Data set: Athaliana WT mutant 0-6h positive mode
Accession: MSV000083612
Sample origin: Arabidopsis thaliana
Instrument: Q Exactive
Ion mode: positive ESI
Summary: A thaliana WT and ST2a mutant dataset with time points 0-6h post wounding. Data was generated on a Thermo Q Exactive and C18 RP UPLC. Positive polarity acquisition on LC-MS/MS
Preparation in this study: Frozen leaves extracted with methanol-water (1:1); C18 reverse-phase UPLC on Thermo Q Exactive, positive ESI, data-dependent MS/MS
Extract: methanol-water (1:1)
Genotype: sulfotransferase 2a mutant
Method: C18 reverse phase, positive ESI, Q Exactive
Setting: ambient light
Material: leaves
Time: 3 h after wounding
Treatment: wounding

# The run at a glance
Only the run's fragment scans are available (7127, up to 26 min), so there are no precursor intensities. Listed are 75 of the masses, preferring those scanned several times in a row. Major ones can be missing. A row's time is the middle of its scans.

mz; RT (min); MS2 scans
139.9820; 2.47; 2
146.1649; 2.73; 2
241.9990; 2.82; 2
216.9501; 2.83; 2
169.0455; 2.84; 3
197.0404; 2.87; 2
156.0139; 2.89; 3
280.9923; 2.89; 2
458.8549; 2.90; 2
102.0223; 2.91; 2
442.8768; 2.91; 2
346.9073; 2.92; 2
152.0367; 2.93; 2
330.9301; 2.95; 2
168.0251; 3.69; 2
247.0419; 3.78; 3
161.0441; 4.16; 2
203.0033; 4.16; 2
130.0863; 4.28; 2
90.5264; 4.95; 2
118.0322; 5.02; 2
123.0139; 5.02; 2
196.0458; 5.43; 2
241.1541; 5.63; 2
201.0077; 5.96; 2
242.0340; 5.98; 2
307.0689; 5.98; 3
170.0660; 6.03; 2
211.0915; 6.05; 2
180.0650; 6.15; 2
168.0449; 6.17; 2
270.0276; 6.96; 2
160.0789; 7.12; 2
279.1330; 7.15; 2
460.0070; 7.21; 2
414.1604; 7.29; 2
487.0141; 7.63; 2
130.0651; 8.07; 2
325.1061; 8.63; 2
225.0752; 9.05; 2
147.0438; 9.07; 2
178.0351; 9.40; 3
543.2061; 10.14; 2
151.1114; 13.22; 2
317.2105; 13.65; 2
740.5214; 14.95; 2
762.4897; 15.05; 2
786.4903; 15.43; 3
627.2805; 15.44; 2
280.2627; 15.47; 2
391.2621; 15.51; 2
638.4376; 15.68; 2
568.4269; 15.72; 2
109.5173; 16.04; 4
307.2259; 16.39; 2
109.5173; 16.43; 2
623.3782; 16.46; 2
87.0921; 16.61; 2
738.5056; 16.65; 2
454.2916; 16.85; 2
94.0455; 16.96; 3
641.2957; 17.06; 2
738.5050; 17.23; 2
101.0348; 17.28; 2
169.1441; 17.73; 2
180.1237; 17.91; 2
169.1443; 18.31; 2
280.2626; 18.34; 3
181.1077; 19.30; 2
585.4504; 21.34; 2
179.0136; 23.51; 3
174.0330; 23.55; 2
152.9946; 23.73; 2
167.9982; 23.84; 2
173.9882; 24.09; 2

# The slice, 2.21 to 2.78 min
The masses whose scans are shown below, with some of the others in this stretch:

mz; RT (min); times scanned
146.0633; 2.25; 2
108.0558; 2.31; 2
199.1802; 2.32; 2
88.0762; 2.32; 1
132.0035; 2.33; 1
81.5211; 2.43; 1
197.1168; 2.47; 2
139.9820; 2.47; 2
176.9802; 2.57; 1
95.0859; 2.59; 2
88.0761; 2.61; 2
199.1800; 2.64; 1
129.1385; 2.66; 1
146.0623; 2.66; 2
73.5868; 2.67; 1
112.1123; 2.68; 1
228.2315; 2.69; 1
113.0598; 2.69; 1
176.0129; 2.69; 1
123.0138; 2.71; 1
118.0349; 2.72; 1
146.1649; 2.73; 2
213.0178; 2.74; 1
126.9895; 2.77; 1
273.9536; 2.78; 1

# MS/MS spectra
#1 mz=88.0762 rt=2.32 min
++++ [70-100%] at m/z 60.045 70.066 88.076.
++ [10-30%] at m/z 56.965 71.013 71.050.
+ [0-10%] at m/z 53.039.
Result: Likely formula C4H9NO ([M+H]+, ion C4H10NO+).
Peaks:
  53.039: C4H5+ (loss of H2O + NH3)
  60.045: C2H6NO+ (loss of C2H4)
  70.066: C4H8N+ (loss of H2O)
  71.050: C4H7O+ (loss of NH3)
  88.076: C4H10NO+ precursor
Possible structures for C4H9NO [M+H]+ (probability):
  N-ethylacetamide, CCNC(C)=O: 0.41
  3-methylazetidin-2-ol, CC1CNC1O: 0.06
  1-methylazetidin-2-ol, CN1CCC1O: 0.06
  2-methylazetidin-2-ol, CC1(O)CCN1: 0.04
  not listed: 0.43

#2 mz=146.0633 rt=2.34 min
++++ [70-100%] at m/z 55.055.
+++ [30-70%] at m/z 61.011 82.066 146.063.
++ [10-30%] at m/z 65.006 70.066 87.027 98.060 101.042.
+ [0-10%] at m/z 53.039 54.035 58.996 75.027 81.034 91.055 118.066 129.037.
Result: The ion is C6H12NOS+. Likely class: Sulfoxides.
Peaks:
  53.039: C4H5+ (loss of C2H7NOS)
  54.035: C3H4N+ (loss of C3H8OS)
  55.055: C4H7+ (loss of C2H5NOS)
  58.996: C2H3S+ (loss of C4H9NO)
  61.011: C2H5S+ (loss of C4H7NO)
  65.006: CH5OS+ (loss of C5H7N)
  70.066: C4H8N+ (loss of C2H4OS)
  75.027: C3H7S+ (loss of C3H5NO)
  81.034: C5H5O+
  82.066: C5H8N+ (loss of CH4OS)
  87.027: C4H7S+ (loss of C2H5NO)
  98.060: C5H8NO+ (loss of CH4S)
  101.042: C5H9S+ (loss of CH3NO)
  129.037: C6H9OS+ (loss of NH3)
  146.063: C6H12NOS+ precursor

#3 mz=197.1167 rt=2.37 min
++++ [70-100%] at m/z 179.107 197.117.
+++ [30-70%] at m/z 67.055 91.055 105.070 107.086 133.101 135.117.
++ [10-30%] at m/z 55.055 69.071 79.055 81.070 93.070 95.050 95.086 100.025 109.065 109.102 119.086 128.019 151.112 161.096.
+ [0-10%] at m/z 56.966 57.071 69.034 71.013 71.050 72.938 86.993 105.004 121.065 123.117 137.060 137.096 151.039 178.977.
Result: Formula C11H16O3, ion [M+H]+. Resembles Loliolide (CC1(C)CC(O)CC2(C)OC(=O)C=C12) but not peak for peak; possibly an isomer. (Organoheterocyclic compounds / Benzofurans).
Peaks:
  79.055: C6H7+
  81.070: C6H9+
  91.055: C7H7+
  93.070: C7H9+
  95.050: C6H7O+
  95.086: C7H11+
  105.070: C8H9+ (loss of C3H8O3)
  107.086: C8H11+ (loss of C3H6O3)
  109.065: C7H9O+ (loss of C4H8O2)
  109.102: C8H13+ (loss of C3H4O3)
  119.086: C9H11+ (loss of C2H6O3)
  121.065: C8H9O+ (loss of C3H8O2)
  123.117: C9H15+ (loss of C2H2O3)
  133.101: C10H13+ (loss of CH2O2 + H2O)
  135.117: C10H15+ (loss of CH2O3)
  137.060: C8H9O2+ (loss of C3H8O)
  137.096: C9H13O+ (loss of C2H4O2)
  151.112: C10H15O+ (loss of CH2O2)
  161.096: C11H13O+ (loss of 2 H2O)
  179.107: C11H15O2+ (loss of H2O)
  197.117: C11H17O3+ precursor

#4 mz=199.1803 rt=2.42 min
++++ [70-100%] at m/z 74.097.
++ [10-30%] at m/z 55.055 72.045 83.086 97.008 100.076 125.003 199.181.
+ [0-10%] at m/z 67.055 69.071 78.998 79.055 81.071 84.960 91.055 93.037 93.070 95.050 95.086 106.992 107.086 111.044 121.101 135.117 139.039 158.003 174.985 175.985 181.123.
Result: Likely formula C11H22N2O ([M+H]+, ion C11H23N2O+).
Peaks:
  55.055: C4H7+
  67.055: C5H7+
  69.071: C5H9+
  72.045: C3H6NO+
  74.097: C4H12N+
  79.055: C6H7+
  81.071: C6H9+
  83.086: C6H11+
  93.070: C7H9+
  95.086: C7H11+
  100.076: C5H10NO+ (loss of C6H13N)
  199.181: C11H23N2O+ precursor
Possible structures for C11H22N2O [M+H]+ (probability):
  3-cyclohexyl-1,1-diethylurea, CCN(CC)C(=O)NC1CCCCC1: 0.25
  3-(cyclopentylmethyl)-1,1-diethylurea, CCN(CC)C(=O)NCC1CCCC1: 0.04
  not listed: 0.71

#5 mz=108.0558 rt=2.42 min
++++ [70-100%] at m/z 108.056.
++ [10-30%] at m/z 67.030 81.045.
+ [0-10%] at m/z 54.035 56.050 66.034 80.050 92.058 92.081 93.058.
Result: The ion is C5H6N3+.
Peaks:
  54.035: C3H4N+ (loss of C2H2N2)
  66.034: C4H4N+ (loss of CH2N2)
  67.030: C3H3N2+ (loss of C2H3N)
  81.045: C4H5N2+ (loss of HCN)
  108.056: C5H6N3+ precursor

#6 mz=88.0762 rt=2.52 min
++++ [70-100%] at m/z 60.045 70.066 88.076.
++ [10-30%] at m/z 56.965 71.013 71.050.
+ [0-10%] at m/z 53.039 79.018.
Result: Likely formula C4H9NO ([M+H]+, ion C4H10NO+).
Peaks:
  53.039: C4H5+ (loss of H2O + NH3)
  60.045: C2H6NO+ (loss of C2H4)
  70.066: C4H8N+ (loss of H2O)
  71.050: C4H7O+ (loss of NH3)
  88.076: C4H10NO+ precursor
Possible structures for C4H9NO [M+H]+ (probability):
  N-ethylacetamide, CCNC(C)=O: 0.41
  3-methylazetidin-2-ol, CC1CNC1O: 0.06
  1-methylazetidin-2-ol, CN1CCC1O: 0.06
  2-methylazetidin-2-ol, CC1(O)CCN1: 0.04
  not listed: 0.43

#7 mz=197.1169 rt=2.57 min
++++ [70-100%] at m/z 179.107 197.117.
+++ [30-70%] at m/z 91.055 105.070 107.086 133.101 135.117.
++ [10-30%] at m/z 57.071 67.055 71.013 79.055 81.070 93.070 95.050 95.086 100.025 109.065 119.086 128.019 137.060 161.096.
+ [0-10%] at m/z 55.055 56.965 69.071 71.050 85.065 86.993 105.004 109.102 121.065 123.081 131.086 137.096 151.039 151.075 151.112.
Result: Formula C11H16O3, ion [M+H]+. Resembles Loliolide (CC1(C)CC(O)CC2(C)OC(=O)C=C12) but not peak for peak; possibly an isomer. Compound class: Benzofurans.
Peaks:
  79.055: C6H7+
  81.070: C6H9+
  91.055: C7H7+
  93.070: C7H9+
  95.050: C6H7O+
  95.086: C7H11+
  105.070: C8H9+ (loss of C3H8O3)
  107.086: C8H11+ (loss of C3H6O3)
  109.065: C7H9O+ (loss of C4H8O2)
  109.102: C8H13+ (loss of C3H4O3)
  119.086: C9H11+ (loss of C2H6O3)
  121.065: C8H9O+ (loss of C3H8O2)
  123.081: C8H11O+ (loss of C3H6O2)
  131.086: C10H11+
  133.101: C10H13+ (loss of CH2O2 + H2O)
  135.117: C10H15+ (loss of CH2O3)
  137.060: C8H9O2+ (loss of C3H8O)
  137.096: C9H13O+ (loss of C2H4O2)
  151.075: C9H11O2+ (loss of C2H6O)
  151.112: C10H15O+ (loss of CH2O2)
  161.096: C11H13O+ (loss of 2 H2O)
  179.107: C11H15O2+ (loss of H2O)
  197.117: C11H17O3+ precursor

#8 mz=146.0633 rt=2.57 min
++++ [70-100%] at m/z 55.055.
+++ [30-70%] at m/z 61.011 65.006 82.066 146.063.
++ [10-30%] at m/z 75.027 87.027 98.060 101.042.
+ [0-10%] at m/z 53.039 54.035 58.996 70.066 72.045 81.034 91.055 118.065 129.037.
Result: The ion is C6H12NOS+.
Peaks:
  53.039: C4H5+ (loss of C2H7NOS)
  54.035: C3H4N+ (loss of C3H8OS)
  55.055: C4H7+ (loss of C2H5NOS)
  58.996: C2H3S+ (loss of C4H9NO)
  61.011: C2H5S+ (loss of C4H7NO)
  65.006: CH5OS+ (loss of C5H7N)
  70.066: C4H8N+ (loss of C2H4OS)
  75.027: C3H7S+ (loss of C3H5NO)
  81.034: C5H5O+
  82.066: C5H8N+ (loss of CH4OS)
  87.027: C4H7S+ (loss of C2H5NO)
  98.060: C5H8NO+ (loss of CH4S)
  101.042: C5H9S+ (loss of CH3NO)
  129.037: C6H9OS+ (loss of NH3)
  146.063: C6H12NOS+ precursor

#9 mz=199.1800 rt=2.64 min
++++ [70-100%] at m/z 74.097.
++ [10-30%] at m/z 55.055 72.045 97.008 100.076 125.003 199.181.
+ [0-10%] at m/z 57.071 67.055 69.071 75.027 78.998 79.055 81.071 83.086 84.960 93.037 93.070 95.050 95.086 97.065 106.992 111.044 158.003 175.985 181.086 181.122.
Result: Likely formula C11H22N2O ([M+H]+, ion C11H23N2O+).
Peaks:
  55.055: C4H7+
  67.055: C5H7+
  69.071: C5H9+
  72.045: C3H6NO+
  74.097: C4H12N+
  81.071: C6H9+
  83.086: C6H11+
  93.070: C7H9+
  95.086: C7H11+
  97.065: C6H9O+
  100.076: C5H10NO+ (loss of C6H13N)
  199.181: C11H23N2O+ precursor
Possible structures for C11H22N2O [M+H]+ (probability):
  3-cyclohexyl-1,1-diethylurea, CCN(CC)C(=O)NC1CCCCC1: 0.22
  3-(cyclopentylmethyl)-1,1-diethylurea, CCN(CC)C(=O)NCC1CCCC1: 0.04
  not listed: 0.74

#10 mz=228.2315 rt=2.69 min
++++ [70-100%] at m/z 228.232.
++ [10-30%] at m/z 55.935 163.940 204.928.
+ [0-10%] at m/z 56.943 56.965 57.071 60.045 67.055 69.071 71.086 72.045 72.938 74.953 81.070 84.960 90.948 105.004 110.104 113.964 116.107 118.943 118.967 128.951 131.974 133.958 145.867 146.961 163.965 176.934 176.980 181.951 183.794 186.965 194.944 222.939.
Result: Best ion formula, uncertain: C14H30NO+. This scan alone may not settle the call.

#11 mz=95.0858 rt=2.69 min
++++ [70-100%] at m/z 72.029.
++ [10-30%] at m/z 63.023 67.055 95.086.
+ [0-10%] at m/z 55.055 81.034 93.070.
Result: Best ion formula, uncertain: C7H11+. Some main peaks are unassigned, so the spectrum may be mixed.

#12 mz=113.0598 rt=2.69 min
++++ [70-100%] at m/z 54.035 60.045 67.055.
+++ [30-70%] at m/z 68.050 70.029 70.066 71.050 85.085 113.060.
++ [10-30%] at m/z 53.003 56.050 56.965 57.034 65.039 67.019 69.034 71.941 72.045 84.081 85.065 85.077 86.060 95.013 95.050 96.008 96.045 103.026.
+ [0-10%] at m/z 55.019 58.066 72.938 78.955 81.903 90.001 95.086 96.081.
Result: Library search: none. No confident formula. Precursor loses H2O to 95.050, C2H2O to 71.050, CH2O2 to 67.055, C2H6O to 67.019. Low-mass fragments fit 95.050 C6H7O+, 85.065 C5H9O+, 72.045 C3H6NO+, 71.050 C4H7O+, 70.029 C3H4NO+, 69.034 C4H5O+, 68.050 C4H6N+, 67.055 C5H7+, 67.019 C4H3O+, 65.039 C5H5+, 57.034 C3H5O+, 56.050 C3H6N+, 55.019 C3H3O+, 54.035 C3H4N+.

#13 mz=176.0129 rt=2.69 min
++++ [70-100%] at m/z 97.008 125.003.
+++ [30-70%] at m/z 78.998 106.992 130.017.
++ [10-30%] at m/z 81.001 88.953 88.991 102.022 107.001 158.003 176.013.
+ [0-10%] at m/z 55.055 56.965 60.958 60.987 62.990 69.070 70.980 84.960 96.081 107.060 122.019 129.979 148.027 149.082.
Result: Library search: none. No confident formula. Precursor loses H2O to 158.003.

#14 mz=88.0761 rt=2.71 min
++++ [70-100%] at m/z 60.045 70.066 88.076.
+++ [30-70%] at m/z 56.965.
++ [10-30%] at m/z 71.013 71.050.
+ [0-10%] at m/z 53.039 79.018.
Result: Likely formula C4H9NO ([M+H]+, ion C4H10NO+).
Peaks:
  53.039: C4H5+ (loss of H2O + NH3)
  60.045: C2H6NO+ (loss of C2H4)
  70.066: C4H8N+ (loss of H2O)
  71.050: C4H7O+ (loss of NH3)
  88.076: C4H10NO+ precursor
Possible structures for C4H9NO [M+H]+ (probability):
  N-ethylacetamide, CCNC(C)=O: 0.41
  3-methylazetidin-2-ol, CC1CNC1O: 0.06
  1-methylazetidin-2-ol, CN1CCC1O: 0.06
  2-methylazetidin-2-ol, CC1(O)CCN1: 0.04
  not listed: 0.43

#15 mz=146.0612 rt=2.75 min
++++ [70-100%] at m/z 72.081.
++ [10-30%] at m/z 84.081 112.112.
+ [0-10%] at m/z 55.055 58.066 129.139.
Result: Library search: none. No confident formula. Low-mass fragments fit 84.081 C5H10N+, 72.081 C4H10N+.

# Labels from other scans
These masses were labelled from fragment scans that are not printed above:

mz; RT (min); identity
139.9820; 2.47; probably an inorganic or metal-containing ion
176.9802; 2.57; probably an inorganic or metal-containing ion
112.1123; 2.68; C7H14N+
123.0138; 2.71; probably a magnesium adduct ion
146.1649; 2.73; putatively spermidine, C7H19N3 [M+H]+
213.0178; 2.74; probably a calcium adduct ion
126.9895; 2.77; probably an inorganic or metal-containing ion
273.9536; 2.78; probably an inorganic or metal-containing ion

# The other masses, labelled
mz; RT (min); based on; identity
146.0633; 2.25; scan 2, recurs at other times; C6H12NOS+ (perhaps background, or a peak's tail)
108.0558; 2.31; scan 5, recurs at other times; C5H6N3+ (perhaps background, or a peak's tail)
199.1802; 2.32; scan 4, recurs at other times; probably C11H22N2O [M+H]+ (perhaps background, or a peak's tail)
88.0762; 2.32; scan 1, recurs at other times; probably C4H9NO [M+H]+ (perhaps background, or a peak's tail)
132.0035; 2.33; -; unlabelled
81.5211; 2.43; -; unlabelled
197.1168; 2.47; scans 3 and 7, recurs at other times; tentatively Loliolide or an isomer, C11H16O3 [M+H]+ (perhaps background, or a peak's tail)
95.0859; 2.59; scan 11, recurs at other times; tentatively C7H11+ (the spectrum may be mixed) (perhaps background, or a peak's tail)
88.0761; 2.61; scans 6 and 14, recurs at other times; probably C4H9NO [M+H]+ (perhaps background, or a peak's tail)
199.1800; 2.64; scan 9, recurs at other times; probably C11H22N2O [M+H]+ (perhaps background, or a peak's tail)
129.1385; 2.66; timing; probably [M+H-NH3]+ of the molecule that gives 146.1649 (putatively spermidine)
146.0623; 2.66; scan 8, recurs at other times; C6H12NOS+ (perhaps background, or a peak's tail)
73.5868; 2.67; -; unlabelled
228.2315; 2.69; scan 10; tentatively C14H30NO+
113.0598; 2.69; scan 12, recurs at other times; unlabelled (perhaps background, or a peak's tail)
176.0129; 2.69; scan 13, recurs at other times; unlabelled (perhaps background, or a peak's tail)
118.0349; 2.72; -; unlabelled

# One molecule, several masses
- At 2.73 min, 2 masses probably come from one molecule, putatively spermidine (C7H19N3): 146.1649 [M+H]+ and 129.1385 [M+H-NH3]+.